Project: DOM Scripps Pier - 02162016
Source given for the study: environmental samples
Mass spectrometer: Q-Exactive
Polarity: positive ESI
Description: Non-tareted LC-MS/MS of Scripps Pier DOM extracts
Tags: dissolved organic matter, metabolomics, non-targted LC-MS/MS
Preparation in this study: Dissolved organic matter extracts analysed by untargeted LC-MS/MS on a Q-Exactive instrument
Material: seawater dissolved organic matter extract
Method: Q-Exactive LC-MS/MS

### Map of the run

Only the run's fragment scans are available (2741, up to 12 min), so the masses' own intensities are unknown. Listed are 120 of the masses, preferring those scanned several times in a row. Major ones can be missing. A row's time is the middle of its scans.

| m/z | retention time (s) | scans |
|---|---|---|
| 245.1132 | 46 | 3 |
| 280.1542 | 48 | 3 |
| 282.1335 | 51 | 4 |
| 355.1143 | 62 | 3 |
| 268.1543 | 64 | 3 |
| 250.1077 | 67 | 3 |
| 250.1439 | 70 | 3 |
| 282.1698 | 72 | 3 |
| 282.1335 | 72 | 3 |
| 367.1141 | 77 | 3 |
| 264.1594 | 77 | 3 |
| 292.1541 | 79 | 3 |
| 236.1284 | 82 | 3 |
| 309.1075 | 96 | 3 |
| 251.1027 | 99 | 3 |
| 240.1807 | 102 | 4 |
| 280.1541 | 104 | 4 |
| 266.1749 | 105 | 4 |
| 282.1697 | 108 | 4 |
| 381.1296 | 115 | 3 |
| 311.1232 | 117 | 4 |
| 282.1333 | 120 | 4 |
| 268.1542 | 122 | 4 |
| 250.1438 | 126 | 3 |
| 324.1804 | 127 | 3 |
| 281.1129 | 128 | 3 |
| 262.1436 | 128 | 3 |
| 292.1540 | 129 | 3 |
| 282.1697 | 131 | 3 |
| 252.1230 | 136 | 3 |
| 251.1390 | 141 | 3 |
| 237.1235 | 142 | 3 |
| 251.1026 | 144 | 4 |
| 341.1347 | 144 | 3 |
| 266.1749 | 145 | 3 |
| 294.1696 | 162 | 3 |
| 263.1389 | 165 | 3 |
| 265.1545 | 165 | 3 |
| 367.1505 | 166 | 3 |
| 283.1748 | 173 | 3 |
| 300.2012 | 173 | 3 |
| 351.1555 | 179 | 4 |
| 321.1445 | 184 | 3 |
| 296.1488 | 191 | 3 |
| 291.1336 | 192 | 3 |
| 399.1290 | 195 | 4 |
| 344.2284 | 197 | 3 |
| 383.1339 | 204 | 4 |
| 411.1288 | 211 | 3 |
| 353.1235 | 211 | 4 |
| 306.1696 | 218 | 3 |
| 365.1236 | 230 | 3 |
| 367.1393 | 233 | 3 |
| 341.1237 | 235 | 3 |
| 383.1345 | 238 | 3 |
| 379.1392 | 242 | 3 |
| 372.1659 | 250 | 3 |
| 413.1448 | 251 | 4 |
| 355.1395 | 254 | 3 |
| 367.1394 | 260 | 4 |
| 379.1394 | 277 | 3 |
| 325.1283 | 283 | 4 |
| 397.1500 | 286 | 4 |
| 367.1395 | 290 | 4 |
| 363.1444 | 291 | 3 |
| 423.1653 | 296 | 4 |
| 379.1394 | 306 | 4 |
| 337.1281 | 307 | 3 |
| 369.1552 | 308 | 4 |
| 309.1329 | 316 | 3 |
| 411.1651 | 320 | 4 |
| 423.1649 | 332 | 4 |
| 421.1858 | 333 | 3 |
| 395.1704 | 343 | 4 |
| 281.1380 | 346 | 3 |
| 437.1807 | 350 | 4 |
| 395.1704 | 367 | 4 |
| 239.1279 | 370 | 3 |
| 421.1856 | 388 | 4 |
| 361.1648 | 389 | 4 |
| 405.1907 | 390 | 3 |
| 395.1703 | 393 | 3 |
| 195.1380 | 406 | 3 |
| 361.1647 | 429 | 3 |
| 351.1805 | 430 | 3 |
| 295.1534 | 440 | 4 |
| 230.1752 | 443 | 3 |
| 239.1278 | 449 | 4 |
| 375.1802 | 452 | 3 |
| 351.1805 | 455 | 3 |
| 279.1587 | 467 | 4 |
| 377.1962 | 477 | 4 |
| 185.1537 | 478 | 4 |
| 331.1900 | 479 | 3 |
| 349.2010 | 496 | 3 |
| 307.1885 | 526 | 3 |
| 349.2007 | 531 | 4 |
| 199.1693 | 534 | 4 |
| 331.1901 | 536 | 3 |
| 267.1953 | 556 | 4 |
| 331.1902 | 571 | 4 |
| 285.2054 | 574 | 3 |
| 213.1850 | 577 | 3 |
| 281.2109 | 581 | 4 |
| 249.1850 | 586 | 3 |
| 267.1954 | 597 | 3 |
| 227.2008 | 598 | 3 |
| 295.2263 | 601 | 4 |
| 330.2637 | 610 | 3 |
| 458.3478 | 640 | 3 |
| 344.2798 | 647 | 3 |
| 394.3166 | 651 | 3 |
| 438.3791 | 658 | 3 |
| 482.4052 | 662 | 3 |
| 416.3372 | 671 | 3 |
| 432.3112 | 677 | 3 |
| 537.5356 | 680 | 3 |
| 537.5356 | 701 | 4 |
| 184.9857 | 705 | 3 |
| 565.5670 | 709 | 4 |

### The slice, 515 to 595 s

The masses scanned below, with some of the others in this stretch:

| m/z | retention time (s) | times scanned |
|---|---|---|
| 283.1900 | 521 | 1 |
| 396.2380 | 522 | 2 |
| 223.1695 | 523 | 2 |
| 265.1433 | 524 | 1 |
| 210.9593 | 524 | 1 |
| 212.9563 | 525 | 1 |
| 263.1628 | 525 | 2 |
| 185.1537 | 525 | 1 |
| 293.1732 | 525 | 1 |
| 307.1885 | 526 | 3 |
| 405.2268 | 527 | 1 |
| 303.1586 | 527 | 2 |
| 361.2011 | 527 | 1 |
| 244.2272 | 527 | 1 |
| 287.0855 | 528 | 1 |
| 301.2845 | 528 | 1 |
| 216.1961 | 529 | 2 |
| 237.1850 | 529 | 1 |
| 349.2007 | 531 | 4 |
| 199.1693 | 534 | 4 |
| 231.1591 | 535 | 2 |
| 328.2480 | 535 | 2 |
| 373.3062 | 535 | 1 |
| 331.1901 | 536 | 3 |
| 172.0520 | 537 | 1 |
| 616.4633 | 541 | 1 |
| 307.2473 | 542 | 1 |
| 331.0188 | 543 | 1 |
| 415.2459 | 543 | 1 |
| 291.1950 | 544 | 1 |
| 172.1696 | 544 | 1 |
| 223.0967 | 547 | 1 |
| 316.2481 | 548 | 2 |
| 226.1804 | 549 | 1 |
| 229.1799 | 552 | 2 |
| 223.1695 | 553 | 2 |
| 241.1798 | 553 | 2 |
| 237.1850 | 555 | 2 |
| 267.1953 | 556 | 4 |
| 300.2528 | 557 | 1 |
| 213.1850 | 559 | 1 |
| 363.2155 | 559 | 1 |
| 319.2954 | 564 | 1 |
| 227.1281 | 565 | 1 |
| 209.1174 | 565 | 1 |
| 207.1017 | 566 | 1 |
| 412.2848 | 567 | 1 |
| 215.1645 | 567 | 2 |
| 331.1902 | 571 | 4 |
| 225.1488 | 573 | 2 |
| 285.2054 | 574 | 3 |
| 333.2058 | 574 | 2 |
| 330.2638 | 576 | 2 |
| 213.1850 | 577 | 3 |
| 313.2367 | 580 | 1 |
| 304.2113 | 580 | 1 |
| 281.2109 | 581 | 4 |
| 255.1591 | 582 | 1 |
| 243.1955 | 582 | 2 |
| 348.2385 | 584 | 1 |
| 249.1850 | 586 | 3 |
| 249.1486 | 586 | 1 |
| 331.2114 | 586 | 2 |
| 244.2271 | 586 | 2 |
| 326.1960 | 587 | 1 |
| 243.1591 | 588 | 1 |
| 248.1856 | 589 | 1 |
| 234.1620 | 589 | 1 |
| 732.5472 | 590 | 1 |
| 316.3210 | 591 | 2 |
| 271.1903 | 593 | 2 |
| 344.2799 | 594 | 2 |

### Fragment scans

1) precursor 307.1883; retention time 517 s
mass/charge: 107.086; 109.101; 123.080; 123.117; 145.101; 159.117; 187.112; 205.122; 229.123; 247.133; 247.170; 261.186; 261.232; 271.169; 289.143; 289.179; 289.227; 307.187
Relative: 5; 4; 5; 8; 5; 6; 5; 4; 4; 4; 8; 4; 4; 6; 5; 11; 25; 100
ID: Likely formula C16H28O4 ([M+Na]+, ion C16H28NaO4+). A better scan would help confirm this.
Peak assignments: 107.086 C8H11+ | 109.101 C8H13+ (loss of C8H15NaO4) | 123.080 C8H11O+ (loss of C8H17NaO3) | 123.117 C9H15+ (loss of C7H13NaO4) | 145.101 C11H13+ | 159.117 C12H15+ | 187.112 C13H15O+ | 205.122 C13H17O2+ | 247.170 C16H23O2+ | 307.187 C16H28NaO4+ precursor

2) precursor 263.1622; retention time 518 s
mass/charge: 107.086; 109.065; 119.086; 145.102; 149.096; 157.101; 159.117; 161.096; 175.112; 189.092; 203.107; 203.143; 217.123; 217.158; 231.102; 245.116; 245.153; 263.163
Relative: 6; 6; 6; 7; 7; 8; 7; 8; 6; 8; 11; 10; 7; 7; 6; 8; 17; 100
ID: Ion formula C14H24NaO3+; adduct and structure open. This ion alone may not settle the call.
Peak assignments: 107.086 C8H11+ (loss of C6H13NaO3) | 109.065 C7H9O+ (loss of C7H15NaO2) | 119.086 C9H11+ | 145.102 C11H13+ | 149.096 C10H13O+ | 157.101 C12H13+ | 159.117 C12H15+ | 161.096 C11H13O+ | 175.112 C12H15O+ | 203.143 C14H19O+ | 263.163 C14H24NaO3+ precursor

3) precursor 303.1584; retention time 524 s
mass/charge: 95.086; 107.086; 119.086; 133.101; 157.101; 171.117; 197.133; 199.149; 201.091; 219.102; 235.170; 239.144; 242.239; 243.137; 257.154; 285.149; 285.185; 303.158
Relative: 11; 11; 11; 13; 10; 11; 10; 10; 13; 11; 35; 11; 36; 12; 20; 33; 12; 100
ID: Ion formula C18H23O4+; adduct and structure open.
Peak assignments: 95.086 C7H11+ | 107.086 C8H11+ (loss of C10H12O4) | 119.086 C9H11+ (loss of C9H12O4) | 133.101 C10H13+ (loss of C8H10O4) | 157.101 C12H13+ (loss of C6H10O4) | 171.117 C13H15+ (loss of C5H8O4) | 197.133 C15H17+ (loss of C3H6O4) | 199.149 C15H19+ (loss of C3H4O4) | 201.091 C13H13O2+ (loss of C5H10O2) | 219.102 C13H15O3+ (loss of C5H8O) | 257.154 C17H21O2+ (loss of CH2O2) | 285.149 C18H21O3+ (loss of H2O) | 303.158 C18H23O4+ precursor

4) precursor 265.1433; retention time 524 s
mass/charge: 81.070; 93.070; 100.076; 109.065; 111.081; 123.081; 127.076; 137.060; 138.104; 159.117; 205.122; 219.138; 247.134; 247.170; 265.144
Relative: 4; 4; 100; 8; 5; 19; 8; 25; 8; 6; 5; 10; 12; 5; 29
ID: Ion formula C15H21O4+; adduct and structure open. Much of the strong signal is not assigned to this ion.

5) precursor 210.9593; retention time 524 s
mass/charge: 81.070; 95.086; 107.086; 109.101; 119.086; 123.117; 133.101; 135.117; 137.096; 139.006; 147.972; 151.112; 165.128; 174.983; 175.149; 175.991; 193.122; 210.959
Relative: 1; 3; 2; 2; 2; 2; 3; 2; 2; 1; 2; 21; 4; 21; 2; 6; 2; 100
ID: Likely formula C6H5Cl3N2 ([M+H]+, ion C6H6Cl3N2+).

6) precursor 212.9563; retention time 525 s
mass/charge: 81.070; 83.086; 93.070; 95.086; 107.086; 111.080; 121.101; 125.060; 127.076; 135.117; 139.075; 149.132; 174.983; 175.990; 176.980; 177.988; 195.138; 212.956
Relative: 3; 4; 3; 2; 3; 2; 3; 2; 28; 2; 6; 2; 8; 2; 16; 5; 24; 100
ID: Ion formula C6H6Cl3N2+; adduct and structure open. What was isolated is the M+2 isotope of that ion.

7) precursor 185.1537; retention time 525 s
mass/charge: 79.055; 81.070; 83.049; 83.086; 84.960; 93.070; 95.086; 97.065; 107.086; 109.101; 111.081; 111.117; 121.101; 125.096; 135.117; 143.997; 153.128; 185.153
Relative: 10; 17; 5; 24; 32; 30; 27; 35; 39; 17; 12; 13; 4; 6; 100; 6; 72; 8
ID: Likely formula C11H20O2 ([M+H]+, ion C11H21O2+).
Peak assignments: 79.055 C6H7+ | 81.070 C6H9+ (loss of C5H12O2) | 83.049 C5H7O+ (loss of C6H14O) | 83.086 C6H11+ (loss of C5H10O2) | 93.070 C7H9+ | 95.086 C7H11+ (loss of C4H10O2) | 97.065 C6H9O+ (loss of C5H12O) | 107.086 C8H11+ | 109.101 C8H13+ (loss of C3H8O2) | 111.081 C7H11O+ (loss of C4H10O) | 111.117 C8H15+ (loss of C3H6O2) | 121.101 C9H13+ | 125.096 C8H13O+ (loss of C3H8O) | 135.117 C10H15+ | 153.128 C10H17O+ (loss of CH4O) | 185.153 C11H21O2+ precursor

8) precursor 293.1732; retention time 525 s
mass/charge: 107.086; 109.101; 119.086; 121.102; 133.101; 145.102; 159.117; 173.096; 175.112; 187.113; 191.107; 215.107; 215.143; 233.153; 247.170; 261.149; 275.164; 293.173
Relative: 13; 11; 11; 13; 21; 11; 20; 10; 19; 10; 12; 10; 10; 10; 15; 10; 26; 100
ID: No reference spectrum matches. No confident formula. Low-mass fragments fit 159.117 C12H15+, 145.102 C11H13+, 133.101 C10H13+, 121.102 C9H13+, 119.086 C9H11+, 109.101 C8H13+, 107.086 C8H11+.

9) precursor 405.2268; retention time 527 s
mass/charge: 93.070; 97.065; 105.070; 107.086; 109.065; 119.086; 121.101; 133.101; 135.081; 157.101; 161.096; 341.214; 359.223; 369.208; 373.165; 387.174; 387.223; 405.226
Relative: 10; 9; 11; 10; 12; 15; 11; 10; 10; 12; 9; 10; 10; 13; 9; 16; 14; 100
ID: Ion formula probably C23H33O6+.
Peak assignments: 93.070 C7H9+ | 97.065 C6H9O+ | 105.070 C8H9+ | 107.086 C8H11+ | 109.065 C7H9O+ | 119.086 C9H11+ | 121.101 C9H13+ | 133.101 C10H13+ | 135.081 C9H11O+ | 157.101 C12H13+ | 161.096 C11H13O+ | 359.223 C22H31O4+ (loss of CH2O2) | 405.226 C23H33O6+ precursor

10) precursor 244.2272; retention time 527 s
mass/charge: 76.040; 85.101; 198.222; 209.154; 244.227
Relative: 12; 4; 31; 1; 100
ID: Tentatively 2-(dodecylamino)acetic acid, CCCCCCCCCCCCNCC(=O)O or a related isomer (C14H29NO2, [M+H]+). Likely class: Carboxylic acids and derivatives.
Peak assignments: 76.040 C2H6NO2+ (loss of C12H24) | 85.101 C6H13+ (loss of C8H17NO2) | 198.222 C13H28N+ (loss of CH2O2) | 244.227 C14H30NO2+ precursor

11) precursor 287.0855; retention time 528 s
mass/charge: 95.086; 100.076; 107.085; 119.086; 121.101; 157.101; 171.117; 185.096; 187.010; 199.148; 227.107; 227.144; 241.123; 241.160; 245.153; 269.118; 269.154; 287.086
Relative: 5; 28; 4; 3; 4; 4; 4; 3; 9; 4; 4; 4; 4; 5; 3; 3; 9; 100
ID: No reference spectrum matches. No confident formula. Low-mass fragments fit 171.117 C13H15+, 157.101 C12H13+, 121.101 C9H13+, 119.086 C9H11+, 107.085 C8H11+, 100.076 C5H10NO+, 95.086 C7H11+.

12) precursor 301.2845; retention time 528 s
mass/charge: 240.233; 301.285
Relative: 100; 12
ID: Likely formula C17H36N2O2 ([M+H]+, ion C17H37N2O2+).
Candidates for C17H36N2O2 [M+H]+, with the chance of each: lauramidopropyl dimethylamine oxide, CCCCCCCCCCCC(=O)NCCC[N+](C)(C)[O-] (49%) | none of these (51%)
Peak assignments: 240.233 C15H30NO+ (loss of C2H7NO) | 301.285 C17H37N2O2+ precursor

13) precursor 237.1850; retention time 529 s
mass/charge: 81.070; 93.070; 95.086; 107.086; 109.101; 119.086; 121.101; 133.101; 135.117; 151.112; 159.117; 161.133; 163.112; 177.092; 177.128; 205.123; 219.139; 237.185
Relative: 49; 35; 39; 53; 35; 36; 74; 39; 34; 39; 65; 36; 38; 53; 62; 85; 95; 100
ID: Likely formula C15H24O2 ([M+H]+, ion C15H25O2+).
Peak assignments: 81.070 C6H9+ (loss of C9H16O2) | 93.070 C7H9+ (loss of C8H16O2) | 95.086 C7H11+ (loss of C8H14O2) | 107.086 C8H11+ (loss of C7H14O2) | 109.101 C8H13+ (loss of C7H12O2) | 119.086 C9H11+ (loss of C6H14O2) | 121.101 C9H13+ (loss of C6H12O2) | 133.101 C10H13+ (loss of C5H12O2) | 135.117 C10H15+ (loss of C5H10O2) | 151.112 C10H15O+ (loss of C5H10O) | 159.117 C12H15+ | 161.133 C12H17+ (loss of C3H8O2) | 163.112 C11H15O+ (loss of C4H10O) | 177.128 C12H17O+ (loss of C3H8O) | 237.185 C15H25O2+ precursor

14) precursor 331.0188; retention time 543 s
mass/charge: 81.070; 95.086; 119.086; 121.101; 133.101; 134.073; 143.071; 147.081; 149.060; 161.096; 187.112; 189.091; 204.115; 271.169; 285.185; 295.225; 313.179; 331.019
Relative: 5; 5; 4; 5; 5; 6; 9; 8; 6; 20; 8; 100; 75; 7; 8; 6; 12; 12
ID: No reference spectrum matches. No confident formula. Low-mass fragments fit 95.086 C7H11+.

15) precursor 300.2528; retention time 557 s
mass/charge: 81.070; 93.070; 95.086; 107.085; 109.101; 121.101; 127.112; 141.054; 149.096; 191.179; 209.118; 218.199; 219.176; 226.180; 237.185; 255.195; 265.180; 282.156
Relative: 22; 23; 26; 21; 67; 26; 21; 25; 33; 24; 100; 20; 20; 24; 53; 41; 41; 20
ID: Ion formula C17H34NO3+; adduct and structure open. A better scan would help confirm this.
Peak assignments: 81.070 C6H9+ | 93.070 C7H9+ | 95.086 C7H11+ | 107.085 C8H11+ | 109.101 C8H13+ (loss of C9H21NO3) | 121.101 C9H13+ | 127.112 C8H15O+ (loss of C9H19NO2) | 141.054 C7H9O3+ | 149.096 C10H13O+ | 191.179 C14H23+ | 219.176 C15H23O+ | 226.180 C13H24NO2+ (loss of C4H10O) | 237.185 C15H25O2+ | 255.195 C15H27O3+ (loss of C2H7N)

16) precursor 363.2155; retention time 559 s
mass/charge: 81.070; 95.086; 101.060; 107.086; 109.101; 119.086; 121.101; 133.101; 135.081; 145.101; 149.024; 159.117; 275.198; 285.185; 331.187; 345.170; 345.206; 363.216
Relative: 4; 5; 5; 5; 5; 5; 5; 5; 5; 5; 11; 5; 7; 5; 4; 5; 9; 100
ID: Likely formula C19H32O5 ([M+Na]+, ion C19H32NaO5+). This ion alone may not settle the call.
Peak assignments: 81.070 C6H9+ | 95.086 C7H11+ | 101.060 C5H9O2+ | 107.086 C8H11+ | 109.101 C8H13+ | 119.086 C9H11+ | 121.101 C9H13+ | 133.101 C10H13+ | 135.081 C9H11O+ | 145.101 C11H13+ | 149.024 C8H5O3+ | 159.117 C12H15+ | 275.198 C16H28NaO2+ (loss of C3H4O3) | 285.185 C19H25O2+ | 331.187 C18H28NaO4+ (loss of CH4O) | 363.216 C19H32NaO5+ precursor

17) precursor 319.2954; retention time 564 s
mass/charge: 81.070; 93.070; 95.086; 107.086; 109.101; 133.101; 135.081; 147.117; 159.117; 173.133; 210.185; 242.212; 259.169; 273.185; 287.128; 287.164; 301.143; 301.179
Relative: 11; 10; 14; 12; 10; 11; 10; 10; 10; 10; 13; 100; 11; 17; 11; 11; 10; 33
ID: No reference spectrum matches. No confident formula. Low-mass fragments fit 109.101 C8H13+, 107.086 C8H11+, 95.086 C7H11+, 93.070 C7H9+, 81.070 C6H9+.

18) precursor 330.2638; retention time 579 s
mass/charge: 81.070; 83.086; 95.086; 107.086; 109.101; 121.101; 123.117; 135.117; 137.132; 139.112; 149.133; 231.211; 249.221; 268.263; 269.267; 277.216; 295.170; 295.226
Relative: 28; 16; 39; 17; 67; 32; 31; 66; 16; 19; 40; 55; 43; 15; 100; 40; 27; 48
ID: Likely formula C18H32O4 ([M+NH4]+, ion C18H36NO4+).
Peak assignments: 81.070 C6H9+ | 83.086 C6H11+ | 95.086 C7H11+ | 107.086 C8H11+ | 109.101 C8H13+ | 121.101 C9H13+ | 123.117 C9H15+ | 135.117 C10H15+ | 137.132 C10H17+ (loss of C8H19NO4) | 139.112 C9H15O+ (loss of C9H21NO3) | 149.133 C11H17+ | 231.211 C17H27+ | 249.221 C17H29O+ | 268.263 C17H34NO+ (loss of CH2O3) | 277.216 C18H29O2+ (loss of 2 H2O + NH3)

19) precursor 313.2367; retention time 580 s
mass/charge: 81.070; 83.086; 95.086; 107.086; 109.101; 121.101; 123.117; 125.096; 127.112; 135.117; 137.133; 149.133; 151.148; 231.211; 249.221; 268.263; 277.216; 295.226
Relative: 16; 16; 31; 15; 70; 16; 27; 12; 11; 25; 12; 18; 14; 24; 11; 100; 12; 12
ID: Appears at about the same time as scan 18, and together they fit one molecule, C18H32O4, as [M+NH4]+ there and [M+H]+ here. That would make the ion C18H33O4+.
Peak assignments: 81.070 C6H9+ | 83.086 C6H11+ | 95.086 C7H11+ | 107.086 C8H11+ | 109.101 C8H13+ | 121.101 C9H13+ (loss of C9H20O4) | 123.117 C9H15+ (loss of C9H18O4) | 125.096 C8H13O+ (loss of C10H20O3) | 127.112 C8H15O+ (loss of C10H18O3) | 135.117 C10H15+ (loss of C8H18O4) | 137.133 C10H17+ (loss of C8H16O4) | 149.133 C11H17+ (loss of C7H16O4) | 151.148 C11H19+ (loss of C7H14O4) | 231.211 C17H27+ | 249.221 C17H29O+ (loss of CH2O2 + H2O) | 277.216 C18H29O2+ (loss of 2 H2O) | 295.226 C18H31O3+ (loss of H2O)

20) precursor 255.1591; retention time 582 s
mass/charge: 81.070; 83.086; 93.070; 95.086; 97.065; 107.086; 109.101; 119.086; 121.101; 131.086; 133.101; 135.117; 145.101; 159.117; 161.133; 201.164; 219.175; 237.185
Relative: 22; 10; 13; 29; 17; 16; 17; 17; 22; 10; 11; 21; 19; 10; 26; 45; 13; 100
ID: Ion formula C14H23O4+; adduct and structure open.
Peak assignments: 81.070 C6H9+ (loss of C8H14O4) | 83.086 C6H11+ (loss of C8H12O4) | 93.070 C7H9+ (loss of C7H14O4) | 95.086 C7H11+ (loss of C7H12O4) | 97.065 C6H9O+ (loss of C8H14O3) | 107.086 C8H11+ (loss of C6H12O4) | 109.101 C8H13+ (loss of C6H10O4) | 119.086 C9H11+ (loss of C5H12O4) | 121.101 C9H13+ (loss of C5H10O4) | 131.086 C10H11+ | 133.101 C10H13+ (loss of C4H10O4) | 135.117 C10H15+ (loss of C4H8O4) | 145.101 C11H13+ | 159.117 C12H15+ | 161.133 C12H17+ (loss of C2H6O4)

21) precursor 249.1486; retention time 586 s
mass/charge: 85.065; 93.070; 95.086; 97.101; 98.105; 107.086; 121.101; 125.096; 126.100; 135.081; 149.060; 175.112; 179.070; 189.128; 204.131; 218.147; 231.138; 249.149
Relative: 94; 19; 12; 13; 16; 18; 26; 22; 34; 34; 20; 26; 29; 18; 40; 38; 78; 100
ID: Likely formula C15H20O3 ([M+H]+, ion C15H21O3+).
Peak assignments: 85.065 C5H9O+ (loss of C10H12O2) | 93.070 C7H9+ (loss of C8H12O3) | 95.086 C7H11+ (loss of C8H10O3) | 97.101 C7H13+ (loss of C8H8O3) | 107.086 C8H11+ (loss of C7H10O3) | 121.101 C9H13+ (loss of C6H8O3) | 125.096 C8H13O+ (loss of C7H8O2) | 135.081 C9H11O+ (loss of C6H10O2) | 149.060 C9H9O2+ (loss of C6H12O) | 175.112 C12H15O+ (loss of C3H6O2) | 179.070 C10H11O3+ (loss of C5H10) | 189.128 C13H17O+ (loss of C2H4O2) | 231.138 C15H19O2+ (loss of H2O) | 249.149 C15H21O3+ precursor

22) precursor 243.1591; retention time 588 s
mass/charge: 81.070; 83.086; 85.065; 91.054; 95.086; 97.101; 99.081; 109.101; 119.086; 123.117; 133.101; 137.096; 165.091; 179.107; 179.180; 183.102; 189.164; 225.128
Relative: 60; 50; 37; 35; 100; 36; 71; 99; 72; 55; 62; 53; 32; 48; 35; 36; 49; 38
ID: Likely formula C13H22O4 ([M+H]+, ion C13H23O4+).
Peak assignments: 81.070 C6H9+ (loss of C7H14O4) | 83.086 C6H11+ (loss of C7H12O4) | 85.065 C5H9O+ (loss of C8H14O3) | 91.054 C7H7+ | 95.086 C7H11+ (loss of C6H12O4) | 97.101 C7H13+ (loss of C6H10O4) | 99.081 C6H11O+ (loss of C7H12O3) | 109.101 C8H13+ (loss of C5H10O4) | 119.086 C9H11+ | 123.117 C9H15+ (loss of C4H8O4) | 133.101 C10H13+ | 137.096 C9H13O+ (loss of C4H10O3) | 165.091 C10H13O2+ | 179.107 C11H15O2+ | 183.102 C10H15O3+ (loss of C3H8O)

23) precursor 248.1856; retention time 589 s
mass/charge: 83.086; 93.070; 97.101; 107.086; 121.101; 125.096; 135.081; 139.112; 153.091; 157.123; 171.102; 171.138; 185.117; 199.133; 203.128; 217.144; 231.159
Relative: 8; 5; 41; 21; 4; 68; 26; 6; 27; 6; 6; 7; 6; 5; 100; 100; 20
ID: Tentatively 9-O-ethyl 1-O-methyl nonanedioate, CCOC(=O)CCCCCCCC(=O)OC or a related isomer (C12H22O4, [M+NH4]+). Likely class: Fatty Acyls.
Candidates for C12H22O4 [M+NH4]+, with the chance of each: 9-O-ethyl 1-O-methyl nonanedioate, CCOC(=O)CCCCCCCC(=O)OC (22%) | 10-ethoxy-10-oxodecanoic acid, CCOC(=O)CCCCCCCCC(=O)O (5%) | none of these (73%)
Peak assignments: 83.086 C6H11+ (loss of C6H15NO4) | 93.070 C7H9+ | 97.101 C7H13+ (loss of C5H13NO4) | 107.086 C8H11+ | 121.101 C9H13+ | 125.096 C8H13O+ | 135.081 C9H11O+ | 139.112 C9H15O+ | 153.091 C9H13O2+ | 157.123 C9H17O2+ (loss of C3H9NO2) | 171.102 C9H15O3+ | 171.138 C10H19O2+ (loss of C2H7NO2) | 185.117 C10H17O3+ | 199.133 C11H19O3+ | 203.128 C10H19O4+ (loss of C2H7N) | 217.144 C11H21O4+ (loss of CH5N) | 231.159 C12H23O4+ (loss of NH3)

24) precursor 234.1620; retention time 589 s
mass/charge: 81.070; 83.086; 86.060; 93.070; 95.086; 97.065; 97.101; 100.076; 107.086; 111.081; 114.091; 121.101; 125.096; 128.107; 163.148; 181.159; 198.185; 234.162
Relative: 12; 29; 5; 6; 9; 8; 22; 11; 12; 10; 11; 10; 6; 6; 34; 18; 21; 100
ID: Ion formula probably C12H25ClNO+.
Peak assignments: 81.070 C6H9+ | 83.086 C6H11+ (loss of C6H14ClNO) | 86.060 C4H8NO+ (loss of C8H17Cl) | 93.070 C7H9+ | 95.086 C7H11+ | 97.065 C6H9O+ | 97.101 C7H13+ (loss of C5H12ClNO) | 100.076 C5H10NO+ (loss of C7H15Cl) | 107.086 C8H11+ | 111.081 C7H11O+ | 114.091 C6H12NO+ (loss of C6H13Cl) | 121.101 C9H13+ | 125.096 C8H13O+ | 128.107 C7H14NO+ (loss of C5H11Cl) | 198.185 C12H24NO+ (loss of HCl) | 234.162 C12H25ClNO+ precursor

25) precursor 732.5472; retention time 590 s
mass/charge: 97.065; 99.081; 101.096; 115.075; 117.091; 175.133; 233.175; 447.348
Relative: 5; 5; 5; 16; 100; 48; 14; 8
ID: Likely PPG (12), CC(O)COC(C)COC(C)COC(C)COC(C)COC(C)COC(C)COC(C)COC(C)COC(C)COC(C)COC(C)CO (C36H74O13, [M+NH4]+). Likely class: Organooxygen compounds.
Candidates for C36H74O13 [M+NH4]+, with the chance of each: PPG (12), CC(O)COC(C)COC(C)COC(C)COC(C)COC(C)COC(C)COC(C)COC(C)COC(C)COC(C)COC(C)CO (89%) | none of these (11%)
Peak assignments: 97.065 C6H9O+ | 99.081 C6H11O+ | 101.096 C6H13O+ | 115.075 C6H11O2+ | 117.091 C6H13O2+ | 175.133 C9H19O3+ | 233.175 C12H25O4+

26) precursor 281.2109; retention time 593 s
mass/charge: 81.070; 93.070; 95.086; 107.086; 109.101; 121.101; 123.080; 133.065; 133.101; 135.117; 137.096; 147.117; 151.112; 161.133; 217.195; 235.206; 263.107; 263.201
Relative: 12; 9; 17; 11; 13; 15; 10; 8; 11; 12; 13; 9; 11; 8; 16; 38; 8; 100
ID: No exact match. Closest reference: FA 18:2;O ([M+H]+ 297.2424), shifted by -16.0313 (-CH4). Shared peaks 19, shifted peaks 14. Formula C17H28O3, [M+H]+. The formula is firmer than the structure.
Peak assignments: 81.070 C6H9+ | 93.070 C7H9+ (loss of C10H20O3) | 95.086 C7H11+ (loss of C10H18O3) | 107.086 C8H11+ (loss of C9H18O3) | 109.101 C8H13+ (loss of C9H16O3) | 121.101 C9H13+ (loss of C8H16O3) | 123.080 C8H11O+ (loss of C9H18O2) | 133.101 C10H13+ (loss of C7H16O3) | 135.117 C10H15+ (loss of C7H14O3) | 137.096 C9H13O+ (loss of C8H16O2) | 147.117 C11H15+ (loss of C6H14O3) | 151.112 C10H15O+ (loss of C7H14O2) | 161.133 C12H17+ (loss of C5H12O3) | 217.195 C16H25+ (loss of CH2O2 + H2O) | 235.206 C16H27O+ (loss of CH2O2) | 263.201 C17H27O2+ (loss of H2O)

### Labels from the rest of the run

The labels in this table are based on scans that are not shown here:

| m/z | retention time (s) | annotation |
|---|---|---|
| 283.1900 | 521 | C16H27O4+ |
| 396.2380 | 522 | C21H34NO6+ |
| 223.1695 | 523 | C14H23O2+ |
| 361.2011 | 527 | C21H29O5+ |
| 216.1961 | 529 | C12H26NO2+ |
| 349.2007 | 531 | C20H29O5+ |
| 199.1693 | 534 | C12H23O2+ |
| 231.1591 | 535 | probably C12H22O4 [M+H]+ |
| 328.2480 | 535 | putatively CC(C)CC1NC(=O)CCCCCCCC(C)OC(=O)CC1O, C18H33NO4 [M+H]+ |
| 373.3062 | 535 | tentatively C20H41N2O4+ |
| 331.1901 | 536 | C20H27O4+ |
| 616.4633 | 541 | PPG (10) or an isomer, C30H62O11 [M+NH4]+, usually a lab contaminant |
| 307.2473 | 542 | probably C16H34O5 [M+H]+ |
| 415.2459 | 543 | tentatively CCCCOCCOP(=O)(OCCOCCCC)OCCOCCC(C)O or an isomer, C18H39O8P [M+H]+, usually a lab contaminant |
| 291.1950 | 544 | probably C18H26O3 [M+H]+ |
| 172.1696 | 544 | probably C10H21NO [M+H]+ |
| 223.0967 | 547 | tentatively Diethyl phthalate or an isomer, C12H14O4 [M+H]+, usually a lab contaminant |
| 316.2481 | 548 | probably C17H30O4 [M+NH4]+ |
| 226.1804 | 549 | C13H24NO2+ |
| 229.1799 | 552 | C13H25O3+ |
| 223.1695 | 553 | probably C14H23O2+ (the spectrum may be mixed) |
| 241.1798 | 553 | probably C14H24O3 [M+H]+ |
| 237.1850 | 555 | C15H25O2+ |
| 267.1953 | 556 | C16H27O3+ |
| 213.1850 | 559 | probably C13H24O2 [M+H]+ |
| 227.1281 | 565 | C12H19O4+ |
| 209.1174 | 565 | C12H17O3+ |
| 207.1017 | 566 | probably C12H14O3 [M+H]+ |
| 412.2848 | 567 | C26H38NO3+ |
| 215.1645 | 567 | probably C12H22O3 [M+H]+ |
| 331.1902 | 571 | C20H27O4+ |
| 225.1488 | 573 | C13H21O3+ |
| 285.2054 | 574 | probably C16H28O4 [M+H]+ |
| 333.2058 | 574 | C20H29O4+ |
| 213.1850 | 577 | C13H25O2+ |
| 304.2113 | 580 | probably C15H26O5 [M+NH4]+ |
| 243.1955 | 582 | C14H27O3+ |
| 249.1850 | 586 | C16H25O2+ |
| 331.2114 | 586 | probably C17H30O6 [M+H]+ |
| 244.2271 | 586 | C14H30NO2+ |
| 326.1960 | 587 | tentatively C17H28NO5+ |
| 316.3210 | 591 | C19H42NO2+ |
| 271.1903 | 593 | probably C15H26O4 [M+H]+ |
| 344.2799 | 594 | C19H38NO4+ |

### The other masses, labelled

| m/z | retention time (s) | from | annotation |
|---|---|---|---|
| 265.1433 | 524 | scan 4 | probably C15H21O4+ (the spectrum may be mixed) |
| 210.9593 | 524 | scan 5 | probably C6H5Cl3N2 [M+H]+ |
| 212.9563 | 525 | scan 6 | perhaps an isotope peak of C6H6Cl3N2+ |
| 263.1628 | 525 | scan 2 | probably C14H24NaO3+ |
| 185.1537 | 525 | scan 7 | probably C11H20O2 [M+H]+ |
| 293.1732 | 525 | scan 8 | unknown |
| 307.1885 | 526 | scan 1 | probably C16H28O4 [M+Na]+ |
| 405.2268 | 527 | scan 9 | tentatively C23H33O6+ |
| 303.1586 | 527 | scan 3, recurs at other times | C18H23O4+ (perhaps background, or a peak's tail) |
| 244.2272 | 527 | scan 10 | tentatively 2-(dodecylamino)acetic acid or an isomer, C14H29NO2 [M+H]+, usually a lab contaminant |
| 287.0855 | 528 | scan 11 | unknown |
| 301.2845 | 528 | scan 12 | probably C17H36N2O2 [M+H]+ |
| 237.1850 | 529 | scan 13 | probably C15H24O2 [M+H]+ |
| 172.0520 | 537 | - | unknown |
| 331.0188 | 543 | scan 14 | unknown |
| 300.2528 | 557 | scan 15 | probably C17H34NO3+ |
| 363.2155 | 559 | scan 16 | probably C19H32O5 [M+Na]+ |
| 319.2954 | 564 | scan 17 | unknown |
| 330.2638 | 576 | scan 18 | probably C18H32O4 [M+NH4]+ |
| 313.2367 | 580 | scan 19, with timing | probably [M+H]+ of the molecule that gives 330.2638 (C18H32O4) |
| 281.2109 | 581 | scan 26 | probably C17H28O3 [M+H]+ |
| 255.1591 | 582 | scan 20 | C14H23O4+ |
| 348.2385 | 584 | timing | probably [M+NH4]+ of the molecule that gives 331.2114 (C17H30O6) |
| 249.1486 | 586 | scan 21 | probably C15H20O3 [M+H]+ |
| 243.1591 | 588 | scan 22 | probably C13H22O4 [M+H]+ |
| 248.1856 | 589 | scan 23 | tentatively 9-O-ethyl 1-O-methyl nonanedioate or an isomer, C12H22O4 [M+NH4]+ |
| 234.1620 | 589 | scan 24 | tentatively C12H25ClNO+ |
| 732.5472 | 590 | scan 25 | likely PPG (12), C36H74O13 [M+NH4]+, usually a lab contaminant |

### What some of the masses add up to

- At 576 s, 2 masses probably come from one molecule, C18H32O4: 330.2638 [M+NH4]+ and 313.2367 [M+H]+.
- At 586 s, 2 masses probably come from one molecule, C17H30O6: 331.2114 [M+H]+ and 348.2385 [M+NH4]+.